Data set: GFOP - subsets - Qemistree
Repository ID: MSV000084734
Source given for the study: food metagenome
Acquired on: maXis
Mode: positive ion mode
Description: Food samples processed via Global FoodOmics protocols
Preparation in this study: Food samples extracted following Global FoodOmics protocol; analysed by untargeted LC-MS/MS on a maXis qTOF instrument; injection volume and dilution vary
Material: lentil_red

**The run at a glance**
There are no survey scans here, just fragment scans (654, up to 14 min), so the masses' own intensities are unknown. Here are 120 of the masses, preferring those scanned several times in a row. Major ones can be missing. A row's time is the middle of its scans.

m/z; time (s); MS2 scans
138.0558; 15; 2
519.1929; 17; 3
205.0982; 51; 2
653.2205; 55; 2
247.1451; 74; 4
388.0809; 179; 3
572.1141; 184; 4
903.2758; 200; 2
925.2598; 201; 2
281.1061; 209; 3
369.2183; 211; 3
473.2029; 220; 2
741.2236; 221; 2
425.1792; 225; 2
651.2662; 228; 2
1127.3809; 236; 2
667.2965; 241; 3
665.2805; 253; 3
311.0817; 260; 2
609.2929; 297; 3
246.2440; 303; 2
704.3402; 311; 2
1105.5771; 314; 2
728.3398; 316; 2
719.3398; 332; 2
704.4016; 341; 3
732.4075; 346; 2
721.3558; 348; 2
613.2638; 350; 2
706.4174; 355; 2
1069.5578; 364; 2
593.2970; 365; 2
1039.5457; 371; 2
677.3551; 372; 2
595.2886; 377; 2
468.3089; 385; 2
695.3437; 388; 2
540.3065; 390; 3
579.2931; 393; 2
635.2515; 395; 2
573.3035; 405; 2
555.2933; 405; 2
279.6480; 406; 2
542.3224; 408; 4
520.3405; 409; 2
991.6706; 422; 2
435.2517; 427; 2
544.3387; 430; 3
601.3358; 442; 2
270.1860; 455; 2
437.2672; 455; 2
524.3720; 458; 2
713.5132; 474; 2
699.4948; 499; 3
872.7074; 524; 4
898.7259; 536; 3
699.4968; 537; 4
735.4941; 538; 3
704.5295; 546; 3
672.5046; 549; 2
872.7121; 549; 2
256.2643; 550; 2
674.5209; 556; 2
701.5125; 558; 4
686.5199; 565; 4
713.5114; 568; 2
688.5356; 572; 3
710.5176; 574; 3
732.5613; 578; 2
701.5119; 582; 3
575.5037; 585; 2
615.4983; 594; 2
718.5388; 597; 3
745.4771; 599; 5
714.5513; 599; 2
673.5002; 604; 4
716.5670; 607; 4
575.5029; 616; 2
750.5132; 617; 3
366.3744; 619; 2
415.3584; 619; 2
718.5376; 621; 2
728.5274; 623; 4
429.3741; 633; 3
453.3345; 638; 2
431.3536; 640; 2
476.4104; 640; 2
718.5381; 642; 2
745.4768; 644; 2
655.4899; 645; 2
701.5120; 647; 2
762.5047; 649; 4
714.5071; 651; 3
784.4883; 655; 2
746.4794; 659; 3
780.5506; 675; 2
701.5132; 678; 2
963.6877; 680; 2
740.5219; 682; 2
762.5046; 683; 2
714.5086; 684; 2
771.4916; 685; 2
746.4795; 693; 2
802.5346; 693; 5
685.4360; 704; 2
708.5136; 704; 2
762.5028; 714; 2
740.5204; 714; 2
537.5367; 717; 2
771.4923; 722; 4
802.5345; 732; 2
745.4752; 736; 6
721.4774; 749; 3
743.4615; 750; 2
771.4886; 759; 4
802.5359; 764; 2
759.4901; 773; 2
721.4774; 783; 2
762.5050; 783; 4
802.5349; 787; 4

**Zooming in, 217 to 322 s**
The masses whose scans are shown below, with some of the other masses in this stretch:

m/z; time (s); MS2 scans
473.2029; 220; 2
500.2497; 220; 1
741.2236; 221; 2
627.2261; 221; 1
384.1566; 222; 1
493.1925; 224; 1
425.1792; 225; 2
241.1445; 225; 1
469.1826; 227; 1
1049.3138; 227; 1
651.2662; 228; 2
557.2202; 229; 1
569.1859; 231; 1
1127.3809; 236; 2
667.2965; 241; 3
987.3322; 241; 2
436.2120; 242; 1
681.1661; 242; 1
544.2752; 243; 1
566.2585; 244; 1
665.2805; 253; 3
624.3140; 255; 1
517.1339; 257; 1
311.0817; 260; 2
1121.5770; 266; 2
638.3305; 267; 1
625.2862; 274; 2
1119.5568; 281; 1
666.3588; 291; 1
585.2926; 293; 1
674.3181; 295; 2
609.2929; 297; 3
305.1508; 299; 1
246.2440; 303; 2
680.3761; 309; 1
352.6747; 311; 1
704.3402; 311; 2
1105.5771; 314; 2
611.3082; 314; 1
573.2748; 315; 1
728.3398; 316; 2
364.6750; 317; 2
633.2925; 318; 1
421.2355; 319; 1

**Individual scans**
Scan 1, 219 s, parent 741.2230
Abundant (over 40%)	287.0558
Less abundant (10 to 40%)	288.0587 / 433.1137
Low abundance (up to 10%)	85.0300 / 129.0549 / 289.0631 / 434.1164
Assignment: Ion C33H41O19+, likely [M+H]+ of C33H40O19; structure open. Class: Flavonoids.
Ranked candidates for C33H40O19 [M+H]+: CC1OC(Oc2cc(O)c3c(=O)c(OC4OC(C)C(O)C(O)C4OC4OC(CO)C(O)C(O)C4O)c(-c4ccc(O)cc4)oc3c2)C(O)C(O)C1O, p=0.13; CC1OC(Oc2cc(O)c3c(=O)c(OC4OC(C)C(OC5OC(CO)C(O)C(O)C5O)C(O)C4O)c(-c4ccc(O)cc4)oc3c2)C(O)C(O)C1O, p=0.13; Kaempferol-3-Glucoside-2''-Rhamnoside-7-Rhamnoside, CC1OC(Oc2cc(O)c3c(=O)c(OC4OC(CO)C(O)C(O)C4OC4OC(C)C(O)C(O)C4O)c(-c4ccc(O)cc4)oc3c2)C(O)C(O)C1O, p=0.08; CC1OC(Oc2c(-c3ccc(O)cc3)oc3cc(OC4OC(CO)C(O)C(O)C4OC4OC(C)C(O)C(O)C4O)cc(O)c3c2=O)C(O)C(O)C1O, p=0.08; none of these, p=0.58
Peaks: 433.1137: C21H21O10+; 287.0558: C15H11O6+

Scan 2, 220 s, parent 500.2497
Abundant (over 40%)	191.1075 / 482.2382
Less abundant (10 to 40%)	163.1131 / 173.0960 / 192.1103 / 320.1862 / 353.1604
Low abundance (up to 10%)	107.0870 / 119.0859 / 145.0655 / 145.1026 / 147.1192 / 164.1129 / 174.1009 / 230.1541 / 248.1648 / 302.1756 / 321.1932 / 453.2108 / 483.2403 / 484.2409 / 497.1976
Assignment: Best ion formula, uncertain: C24H38NO10+.
Peaks: 353.1604: C18H25O7+; 321.1932: C15H29O7+; 320.1862: C18H26NO4+; 302.1756: C18H24NO3+; 248.1648: C15H22NO2+; 191.1075: C12H15O2+; 163.1131: C11H15O+; 145.1026: C11H13+; 145.0655: C10H9O+; 119.0859: C9H11+

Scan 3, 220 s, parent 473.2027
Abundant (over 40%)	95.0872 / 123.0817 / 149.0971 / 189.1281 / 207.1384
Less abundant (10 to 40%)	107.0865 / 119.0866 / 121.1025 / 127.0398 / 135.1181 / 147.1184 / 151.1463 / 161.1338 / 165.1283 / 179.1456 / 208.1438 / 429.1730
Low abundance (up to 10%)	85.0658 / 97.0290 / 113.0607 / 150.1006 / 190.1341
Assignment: Ion C22H33O11+, likely [M+H]+ of C22H32O11; structure open.
Peaks: 207.1384: C13H19O2+; 189.1281: C13H17O+; 165.1283: C11H17O+; 161.1338: C12H17+; 149.0971: C10H13O+; 147.1184: C11H15+; 135.1181: C10H15+; 127.0398: C6H7O3+; 123.0817: C8H11O+; 121.1025: C9H13+; 119.0866: C9H11+; 113.0607: C6H9O2+; 107.0865: C8H11+; 97.0290: C5H5O2+; 95.0872: C7H11+; 85.0658: C5H9O+

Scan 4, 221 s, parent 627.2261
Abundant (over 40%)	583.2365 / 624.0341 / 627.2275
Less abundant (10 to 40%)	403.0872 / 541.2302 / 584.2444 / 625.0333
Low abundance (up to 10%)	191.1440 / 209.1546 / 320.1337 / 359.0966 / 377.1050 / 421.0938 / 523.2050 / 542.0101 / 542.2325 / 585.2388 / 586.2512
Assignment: Best ion formula, uncertain: C27H40NaO15+.

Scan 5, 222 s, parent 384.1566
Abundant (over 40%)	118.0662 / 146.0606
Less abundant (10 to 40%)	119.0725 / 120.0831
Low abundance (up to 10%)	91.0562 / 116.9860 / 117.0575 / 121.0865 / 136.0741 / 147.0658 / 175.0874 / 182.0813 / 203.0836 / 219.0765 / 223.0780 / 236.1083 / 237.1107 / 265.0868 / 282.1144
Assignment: Best ion formula, uncertain: C20H22N3O5+.
Peaks: 265.0868: C17H13O3+; 236.1083: C16H14NO+; 223.0780: C15H11O2+; 219.0765: C11H11N2O3+; 146.0606: C9H8NO+; 118.0662: C8H8N+

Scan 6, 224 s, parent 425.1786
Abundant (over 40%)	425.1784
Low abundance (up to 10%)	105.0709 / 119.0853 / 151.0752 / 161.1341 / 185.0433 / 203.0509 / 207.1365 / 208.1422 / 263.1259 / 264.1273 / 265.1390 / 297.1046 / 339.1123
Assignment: Best ion formula, uncertain: C19H30NaO9+.
Ranked candidates for C19H30O9 [M+Na]+: Spionoside B, CC(C=CC1(O)C2(C)COC1(C)CC(=O)C2)OC1OC(CO)C(O)C(O)C1O, p=0.13; none of these, p=0.87
Peaks: 425.1784: C19H30NaO9+ (precursor); 263.1259: C13H20NaO4+; 207.1365: C11H20NaO2+; 185.0433: C6H10NaO5+; 161.1341: C12H17+; 119.0853: C9H11+; 105.0709: C8H9+

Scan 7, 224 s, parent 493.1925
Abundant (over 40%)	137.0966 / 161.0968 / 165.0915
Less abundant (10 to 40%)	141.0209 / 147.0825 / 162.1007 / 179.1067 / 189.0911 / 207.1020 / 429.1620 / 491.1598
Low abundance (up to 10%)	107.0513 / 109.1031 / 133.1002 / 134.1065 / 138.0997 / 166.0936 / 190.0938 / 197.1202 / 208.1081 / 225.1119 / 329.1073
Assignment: Ion C21H33O13+, likely [M+H]+ of C21H32O13; structure open.
Peaks: 429.1620: C16H29O13+ (C5H4 lost); 207.1020: C12H15O3+; 189.0911: C12H13O2+; 179.1067: C11H15O2+; 165.0915: C10H13O2+; 161.0968: C11H13O+; 147.0825: C10H11O+; 137.0966: C9H13O+

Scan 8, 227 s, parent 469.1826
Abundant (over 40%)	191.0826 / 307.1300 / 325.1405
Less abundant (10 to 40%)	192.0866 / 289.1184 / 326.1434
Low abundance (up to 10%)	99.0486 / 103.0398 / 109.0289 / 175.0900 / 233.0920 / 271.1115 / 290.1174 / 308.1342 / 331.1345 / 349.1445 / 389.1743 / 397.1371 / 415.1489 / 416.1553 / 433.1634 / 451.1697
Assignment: Best ion formula, uncertain: C21H29N2O10+.
Peaks: 433.1634: C21H25N2O8+ (2 H2O lost); 325.1405: C15H21N2O6+; 307.1300: C15H19N2O5+; 289.1184: C15H17N2O4+; 191.0826: C10H11N2O2+; 109.0289: C6H5O2+

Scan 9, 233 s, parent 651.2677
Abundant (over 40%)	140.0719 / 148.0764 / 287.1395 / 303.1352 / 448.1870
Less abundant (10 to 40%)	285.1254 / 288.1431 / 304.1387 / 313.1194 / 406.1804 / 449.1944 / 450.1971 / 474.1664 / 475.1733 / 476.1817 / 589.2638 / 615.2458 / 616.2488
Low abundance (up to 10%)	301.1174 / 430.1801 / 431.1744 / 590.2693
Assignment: Ion C33H39N4O10+, likely [M+H]+ of C33H38N4O10; structure open. Class: Tetrapyrroles and derivatives.
Peaks: 615.2458: C33H35N4O8+ (2 H2O lost); 475.1733: C23H27N2O9+; 449.1944: C22H29N2O8+; 313.1194: C17H17N2O4+; 303.1352: C16H19N2O4+; 301.1174: C11H17N4O6+; 287.1395: C16H19N2O3+; 285.1254: C16H17N2O3+; 148.0764: C9H10NO+; 140.0719: C7H10NO2+

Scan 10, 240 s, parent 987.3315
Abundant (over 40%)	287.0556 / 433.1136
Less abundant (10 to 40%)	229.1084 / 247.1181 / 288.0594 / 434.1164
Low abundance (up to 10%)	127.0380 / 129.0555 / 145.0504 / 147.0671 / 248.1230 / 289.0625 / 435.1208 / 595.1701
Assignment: Ion C44H59O25+, likely [M+H]+ of C44H58O25; structure open. Class: Flavonoids.
Peaks: 595.1701: C27H31O15+; 433.1136: C21H21O10+; 287.0556: C15H11O6+; 247.1181: C11H19O6+; 229.1084: C11H17O5+

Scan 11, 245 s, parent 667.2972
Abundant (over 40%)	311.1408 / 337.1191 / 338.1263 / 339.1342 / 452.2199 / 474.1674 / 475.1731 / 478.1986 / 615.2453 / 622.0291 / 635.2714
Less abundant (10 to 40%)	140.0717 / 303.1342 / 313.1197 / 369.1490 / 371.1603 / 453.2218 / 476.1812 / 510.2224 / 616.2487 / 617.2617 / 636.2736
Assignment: Ion C34H43N4O10+, likely [M+H]+ of C34H42N4O10; structure open. Class: Tetrapyrroles and derivatives. This scan alone may not settle the call.
Ranked candidates for C34H42N4O10 [M+H]+: COC(=O)C1C(=O)c2c([nH]c(CC3NC(=O)C(C)=C3CCO)c2C)C1c1[nH]c(CC2NC(=O)C(C(O)CO)=C2C)c(C)c1CCC(=O)O (in silico), p=0.13; none of these, p=0.87
Peaks: 635.2714: C33H39N4O9+ (CH4O lost); 617.2617: C33H37N4O8+; 615.2453: C33H35N4O8+; 510.2224: C24H34N2O10+•; 478.1986: C26H28N3O6+; 476.1812: C23H28N2O9+•; 475.1731: C23H27N2O9+; 474.1674: C26H24N3O6+; 452.2199: C25H30N3O5+; 338.1263: C16H20NO7+; 337.1191: C19H17N2O4+; 313.1197: C17H17N2O4+; 311.1408: C18H19N2O3+; 303.1342: C16H19N2O4+; 140.0717: C7H10NO2+

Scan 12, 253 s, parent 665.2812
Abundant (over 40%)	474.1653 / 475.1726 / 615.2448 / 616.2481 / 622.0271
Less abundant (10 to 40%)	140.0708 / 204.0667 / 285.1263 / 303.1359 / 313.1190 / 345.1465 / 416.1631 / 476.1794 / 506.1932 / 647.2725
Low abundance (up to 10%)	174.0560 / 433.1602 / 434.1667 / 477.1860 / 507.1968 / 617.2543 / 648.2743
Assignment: Ion C34H41N4O10+, likely [M+H]+ of C34H40N4O10; structure open. Class: Tetrapyrroles and derivatives.
Peaks: 647.2725: C34H39N4O9+ (H2O lost); 507.1968: C31H27N2O5+; 476.1794: C23H28N2O9+•; 475.1726: C23H27N2O9+; 474.1653: C23H26N2O9+•; 433.1602: C16H25N4O10+; 416.1631: C24H22N3O4+; 345.1465: C18H21N2O5+; 313.1190: C17H17N2O4+; 303.1359: C16H19N2O4+; 285.1263: C16H17N2O3+; 204.0667: C11H10NO3+; 174.0560: C10H8NO2+; 140.0708: C7H10NO2+

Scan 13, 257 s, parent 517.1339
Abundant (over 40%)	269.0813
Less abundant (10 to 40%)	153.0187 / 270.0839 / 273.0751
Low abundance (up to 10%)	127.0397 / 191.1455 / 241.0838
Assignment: [M+H]+ of C25H24O12; probably 6'-Malonyl Ononin, COc1ccc(-c2coc3cc(OC4OC(COC(=O)CC(=O)O)C(O)C(O)C4O)ccc3c2=O)cc1 or a near isomer.
Ranked candidates for C25H24O12 [M+H]+: 6'-Malonyl Ononin, COc1ccc(-c2coc3cc(OC4OC(COC(=O)CC(=O)O)C(O)C(O)C4O)ccc3c2=O)cc1, p=0.38; none of these, p=0.62
Peaks: 269.0813: C16H13O4+; 191.1455: C13H19O+; 153.0187: C7H5O4+; 127.0397: C6H7O3+

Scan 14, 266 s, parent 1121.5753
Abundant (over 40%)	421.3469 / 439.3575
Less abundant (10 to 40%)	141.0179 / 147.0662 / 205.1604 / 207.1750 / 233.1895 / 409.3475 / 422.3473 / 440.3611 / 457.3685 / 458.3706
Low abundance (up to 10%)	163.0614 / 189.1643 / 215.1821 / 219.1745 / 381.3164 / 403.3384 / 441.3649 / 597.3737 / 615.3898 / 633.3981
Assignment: Tentatively CC1OC(OC2C(OC3C(OC4CCC5(C)C(CCC6(C)C5CC=C5C7CC(C)(C)C(O)C(OC8OC(CO)C(O)C(O)C8O)C7(C)CCC56C)C4(C)CO)OC(C(=O)O)C(O)C3O)OC(CO)C(O)C2O)C(O)C(O)C1O or a related isomer (C54H88O24, [M+H]+). Class: Prenol lipids.
Peaks: 457.3685: C30H49O3+; 439.3575: C30H47O2+; 421.3469: C30H45O+; 409.3475: C29H45O+; 403.3384: C30H43+; 381.3164: C27H41O+; 219.1745: C15H23O+; 215.1821: C16H23+; 207.1750: C14H23O+; 205.1604: C14H21O+; 189.1643: C14H21+; 163.0614: C6H11O5+; 147.0662: C6H11O4+

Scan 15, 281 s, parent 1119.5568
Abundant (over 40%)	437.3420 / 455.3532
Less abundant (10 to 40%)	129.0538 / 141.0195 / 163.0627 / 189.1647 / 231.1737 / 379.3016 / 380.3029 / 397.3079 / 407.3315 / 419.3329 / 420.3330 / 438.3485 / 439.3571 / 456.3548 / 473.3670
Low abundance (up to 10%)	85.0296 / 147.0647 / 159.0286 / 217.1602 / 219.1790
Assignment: Ion C54H87O24+, likely [M+H]+ of C54H86O24; structure open. Class: Prenol lipids.
Ranked candidates for C54H86O24 [M+H]+: CC1OC(OC2C(OC3C(OC4CCC5(C)C(CCC6(C)C5CC=C5C7CC(C)(COC8OC(CO)C(O)C(O)C8O)CC(=O)C7(C)CCC56C)C4(C)CO)OC(C(=O)O)C(O)C3O)OC(CO)C(O)C2O)C(O)C(O)C1O, p=0.18; none of these, p=0.82
Peaks: 473.3670: C30H49O4+; 455.3532: C30H47O3+; 439.3571: C30H47O2+; 437.3420: C30H45O2+; 419.3329: C30H43O+; 407.3315: C29H43O+; 379.3016: C27H39O+; 217.1602: C15H21O+; 189.1647: C14H21+; 141.0195: C6H5O4+; 85.0296: C4H5O2+

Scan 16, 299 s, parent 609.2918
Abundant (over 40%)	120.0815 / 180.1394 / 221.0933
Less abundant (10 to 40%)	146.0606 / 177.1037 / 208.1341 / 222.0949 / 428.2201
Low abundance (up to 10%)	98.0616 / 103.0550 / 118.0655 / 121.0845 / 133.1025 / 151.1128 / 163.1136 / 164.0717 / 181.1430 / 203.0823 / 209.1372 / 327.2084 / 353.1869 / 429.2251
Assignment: Fragments with one fitting formula: 120.0815 C8H10N+, 118.0655 C8H8N+. Commonly read as 120.0815 (phenylalanine immonium), though other structures fit.

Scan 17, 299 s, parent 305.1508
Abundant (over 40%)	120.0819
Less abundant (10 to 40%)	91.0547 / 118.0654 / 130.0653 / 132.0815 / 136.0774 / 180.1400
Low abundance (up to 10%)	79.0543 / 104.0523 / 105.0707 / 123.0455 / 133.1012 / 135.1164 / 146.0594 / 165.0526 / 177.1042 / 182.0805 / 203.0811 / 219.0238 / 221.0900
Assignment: Best ion formula, uncertain: C16H21N2O4+.
Peaks: 180.1400: C11H18NO+; 177.1042: C10H13N2O+; 136.0774: C8H10NO+; 133.1012: C10H13+; 132.0815: C9H10N+; 130.0653: C9H8N+; 123.0455: C7H7O2+; 120.0819: C8H10N+; 118.0654: C8H8N+; 105.0707: C8H9+; 91.0547: C7H7+; 79.0543: C6H7+

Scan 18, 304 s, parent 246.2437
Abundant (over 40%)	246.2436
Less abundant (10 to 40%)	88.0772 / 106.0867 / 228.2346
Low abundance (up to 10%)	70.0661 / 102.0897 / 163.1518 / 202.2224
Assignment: Composition C14H32NO2+; not identified further.
Peaks: 246.2436: C14H32NO2+ (precursor); 228.2346: C14H30NO+ (H2O lost)

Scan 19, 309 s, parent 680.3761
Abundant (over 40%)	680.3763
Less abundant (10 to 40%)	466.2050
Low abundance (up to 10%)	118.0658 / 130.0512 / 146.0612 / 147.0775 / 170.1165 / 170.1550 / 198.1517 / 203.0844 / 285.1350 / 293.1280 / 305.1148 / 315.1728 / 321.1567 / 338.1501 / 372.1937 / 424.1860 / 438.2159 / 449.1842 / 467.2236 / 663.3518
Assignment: Precursor loses NH3 to 663.3518. Fragments with one fitting formula: 130.0512 C5H8NO3+, 118.0658 C8H8N+.

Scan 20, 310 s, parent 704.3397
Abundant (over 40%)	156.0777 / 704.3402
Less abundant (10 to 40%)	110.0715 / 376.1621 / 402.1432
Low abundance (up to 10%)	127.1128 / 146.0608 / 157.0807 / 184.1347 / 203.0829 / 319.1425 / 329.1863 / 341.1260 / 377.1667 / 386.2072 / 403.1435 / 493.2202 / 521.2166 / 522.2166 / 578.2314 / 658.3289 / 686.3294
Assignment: Fragments with one fitting formula: 110.0715 C5H8N3+. Commonly read as 110.0715 (histidine immonium), though other structures fit. Tentative formulas, best first: C35H50N3O12+, score 0.21.

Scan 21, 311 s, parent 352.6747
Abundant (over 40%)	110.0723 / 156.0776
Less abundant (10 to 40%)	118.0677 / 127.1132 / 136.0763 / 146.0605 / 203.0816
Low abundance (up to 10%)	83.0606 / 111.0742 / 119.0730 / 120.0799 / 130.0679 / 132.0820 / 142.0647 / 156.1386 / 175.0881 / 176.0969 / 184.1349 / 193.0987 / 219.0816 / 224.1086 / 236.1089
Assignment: Fragments with one fitting formula: 132.0820 C9H10N+, 127.1132 C8H15O+.

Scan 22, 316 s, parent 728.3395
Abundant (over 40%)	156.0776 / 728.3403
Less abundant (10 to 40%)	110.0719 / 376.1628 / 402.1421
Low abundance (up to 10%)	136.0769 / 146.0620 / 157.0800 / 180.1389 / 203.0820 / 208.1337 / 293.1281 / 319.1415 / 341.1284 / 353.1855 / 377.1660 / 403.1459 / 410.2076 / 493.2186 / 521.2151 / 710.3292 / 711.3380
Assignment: Best ion formula, uncertain: C38H46N7O8+.
Peaks: 728.3403: C38H46N7O8+ (precursor); 376.1628: C17H22N5O5+; 353.1855: C16H25N4O5+; 203.0820: C11H11N2O2+; 156.0776: C6H10N3O2+; 110.0719: C5H8N3+

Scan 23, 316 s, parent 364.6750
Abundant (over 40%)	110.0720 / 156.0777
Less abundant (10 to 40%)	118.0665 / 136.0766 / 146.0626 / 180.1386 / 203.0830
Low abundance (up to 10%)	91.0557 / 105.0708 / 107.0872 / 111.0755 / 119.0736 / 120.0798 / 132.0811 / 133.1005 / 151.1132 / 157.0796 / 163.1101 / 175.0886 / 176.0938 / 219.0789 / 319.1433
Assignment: Fragments with one fitting formula: 151.1132 C10H15O+, 132.0811 C9H10N+, 118.0665 C8H8N+, 105.0708 C8H9+, 91.0557 C7H7+.

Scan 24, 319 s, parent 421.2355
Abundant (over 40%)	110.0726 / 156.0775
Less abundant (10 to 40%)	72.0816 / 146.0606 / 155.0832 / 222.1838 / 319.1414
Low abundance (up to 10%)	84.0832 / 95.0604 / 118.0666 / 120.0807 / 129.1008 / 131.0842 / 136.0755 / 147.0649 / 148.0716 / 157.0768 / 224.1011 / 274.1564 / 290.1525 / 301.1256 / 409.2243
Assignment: Fragments with one fitting formula: 157.0768 C10H9N2+, 156.0775 C6H10N3O2+, 118.0666 C8H8N+, 72.0816 C4H10N+.

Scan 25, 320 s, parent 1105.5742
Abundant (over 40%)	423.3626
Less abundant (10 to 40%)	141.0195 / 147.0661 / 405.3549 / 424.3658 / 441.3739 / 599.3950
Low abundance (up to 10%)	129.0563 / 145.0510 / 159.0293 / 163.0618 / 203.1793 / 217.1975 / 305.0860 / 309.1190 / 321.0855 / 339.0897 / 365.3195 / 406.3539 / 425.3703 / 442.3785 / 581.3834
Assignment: Ion C54H89O23+, likely [M+H]+ of C54H88O23; structure open. Class: Prenol lipids.
Ranked candidates for C54H88O23 [M+H]+: Primulic acid, CC1OC(OC2C(OC3CCC4(C)C(CCC5(C)C4CC=C4C6CC(C)(C)CCC6(CO)C(O)CC45C)C3(C)C)OC(C(=O)O)C(OC3OC(COC4OC(CO)C(O)C(O)C4O)C(O)C(O)C3O)C2O)C(O)C(O)C1O, p=0.09; CC1OC(OC2C(OC3OC(CO)C(O)C(O)C3OC3OC(CO)C(O)C(O)C3O)OC(C(=O)OC3CCC4(C)C(CCC5(C)C4CC=C4C6CC(C)(C)CCC6(CO)C(O)CC45C)C3(C)C)C(O)C2O)C(O)C(O)C1O, p=0.07; CC1OC(OC2C(OC3C(OC4C(OC5CCC6(C)C(CCC7(C)C6CC=C6C8CC(C)(C)CC(O)C8(C)CCC67C)C5(C)CO)OC(C(=O)O)C(O)C4O)OC(CO)C(O)C3O)OC(CO)C(O)C2O)C(O)C(O)C1O, p=0.05; Comploside II, CC1OC(OC2C(OC3C(OC4CCC5(C)C(CCC6(C)C5CC=C5C7CC(C)(C)CC(OC8OC(CO)C(O)C(O)C8O)C7(C)CCC56C)C4(C)CO)OC(C(=O)O)C(O)C3O)OC(CO)C(O)C2O)C(O)C(O)C1O, p=0.05; none of these, p=0.74
Peaks: 441.3739: C30H49O2+; 423.3626: C30H47O+; 405.3549: C30H45+; 309.1190: C12H21O9+; 217.1975: C16H25+; 163.0618: C6H11O5+; 159.0293: C6H7O5+; 147.0661: C6H11O4+; 145.0510: C6H9O4+; 141.0195: C6H5O4+; 129.0563: C6H9O3+

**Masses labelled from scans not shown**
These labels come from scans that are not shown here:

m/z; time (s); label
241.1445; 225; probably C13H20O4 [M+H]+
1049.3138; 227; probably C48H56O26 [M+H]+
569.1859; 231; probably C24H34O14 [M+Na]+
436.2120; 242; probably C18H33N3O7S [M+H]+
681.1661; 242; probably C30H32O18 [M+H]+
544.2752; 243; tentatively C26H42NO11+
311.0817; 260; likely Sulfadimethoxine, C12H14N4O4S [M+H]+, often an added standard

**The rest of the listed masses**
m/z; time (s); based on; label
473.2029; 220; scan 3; probably C22H32O11 [M+H]+
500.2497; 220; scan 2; tentatively C24H38NO10+
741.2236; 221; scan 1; probably C33H40O19 [M+H]+
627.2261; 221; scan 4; tentatively C27H40NaO15+
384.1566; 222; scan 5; tentatively C20H22N3O5+
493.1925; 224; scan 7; probably C21H32O13 [M+H]+
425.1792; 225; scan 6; tentatively C19H30NaO9+
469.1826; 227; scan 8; tentatively C21H29N2O10+
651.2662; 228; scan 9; probably C33H38N4O10 [M+H]+
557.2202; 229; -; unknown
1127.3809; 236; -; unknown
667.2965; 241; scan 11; probably C34H42N4O10 [M+H]+
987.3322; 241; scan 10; probably C44H58O25 [M+H]+
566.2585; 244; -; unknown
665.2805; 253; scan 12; probably C34H40N4O10 [M+H]+
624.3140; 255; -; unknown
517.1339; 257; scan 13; likely 6'-Malonyl Ononin or an isomer, C25H24O12 [M+H]+
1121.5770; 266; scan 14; tentatively CC1OC(OC2C(OC3C(OC4CCC5(C)C(CCC6(C)C5CC=C5C7CC(C)(C)C(O)C(OC8OC(CO)C(O)C(O)C8O)C7(C)CCC56C)C4(C)CO)OC(C(=O)O)C(O)C3O)OC(CO)C(O)C2O)C(O)C(O)C1O or an isomer, C54H88O24 [M+H]+
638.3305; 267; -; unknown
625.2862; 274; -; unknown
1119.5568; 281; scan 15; probably C54H86O24 [M+H]+
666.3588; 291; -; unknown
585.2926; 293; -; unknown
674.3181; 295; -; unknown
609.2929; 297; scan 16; unknown
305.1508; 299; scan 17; tentatively C16H21N2O4+
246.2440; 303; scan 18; C14H32NO2+
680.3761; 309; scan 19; unknown
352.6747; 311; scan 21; unknown
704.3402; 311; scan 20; unknown
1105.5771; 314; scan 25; probably C54H88O23 [M+H]+
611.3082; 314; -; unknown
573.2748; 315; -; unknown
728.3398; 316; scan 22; tentatively C38H46N7O8+
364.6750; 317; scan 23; unknown
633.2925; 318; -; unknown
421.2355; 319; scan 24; unknown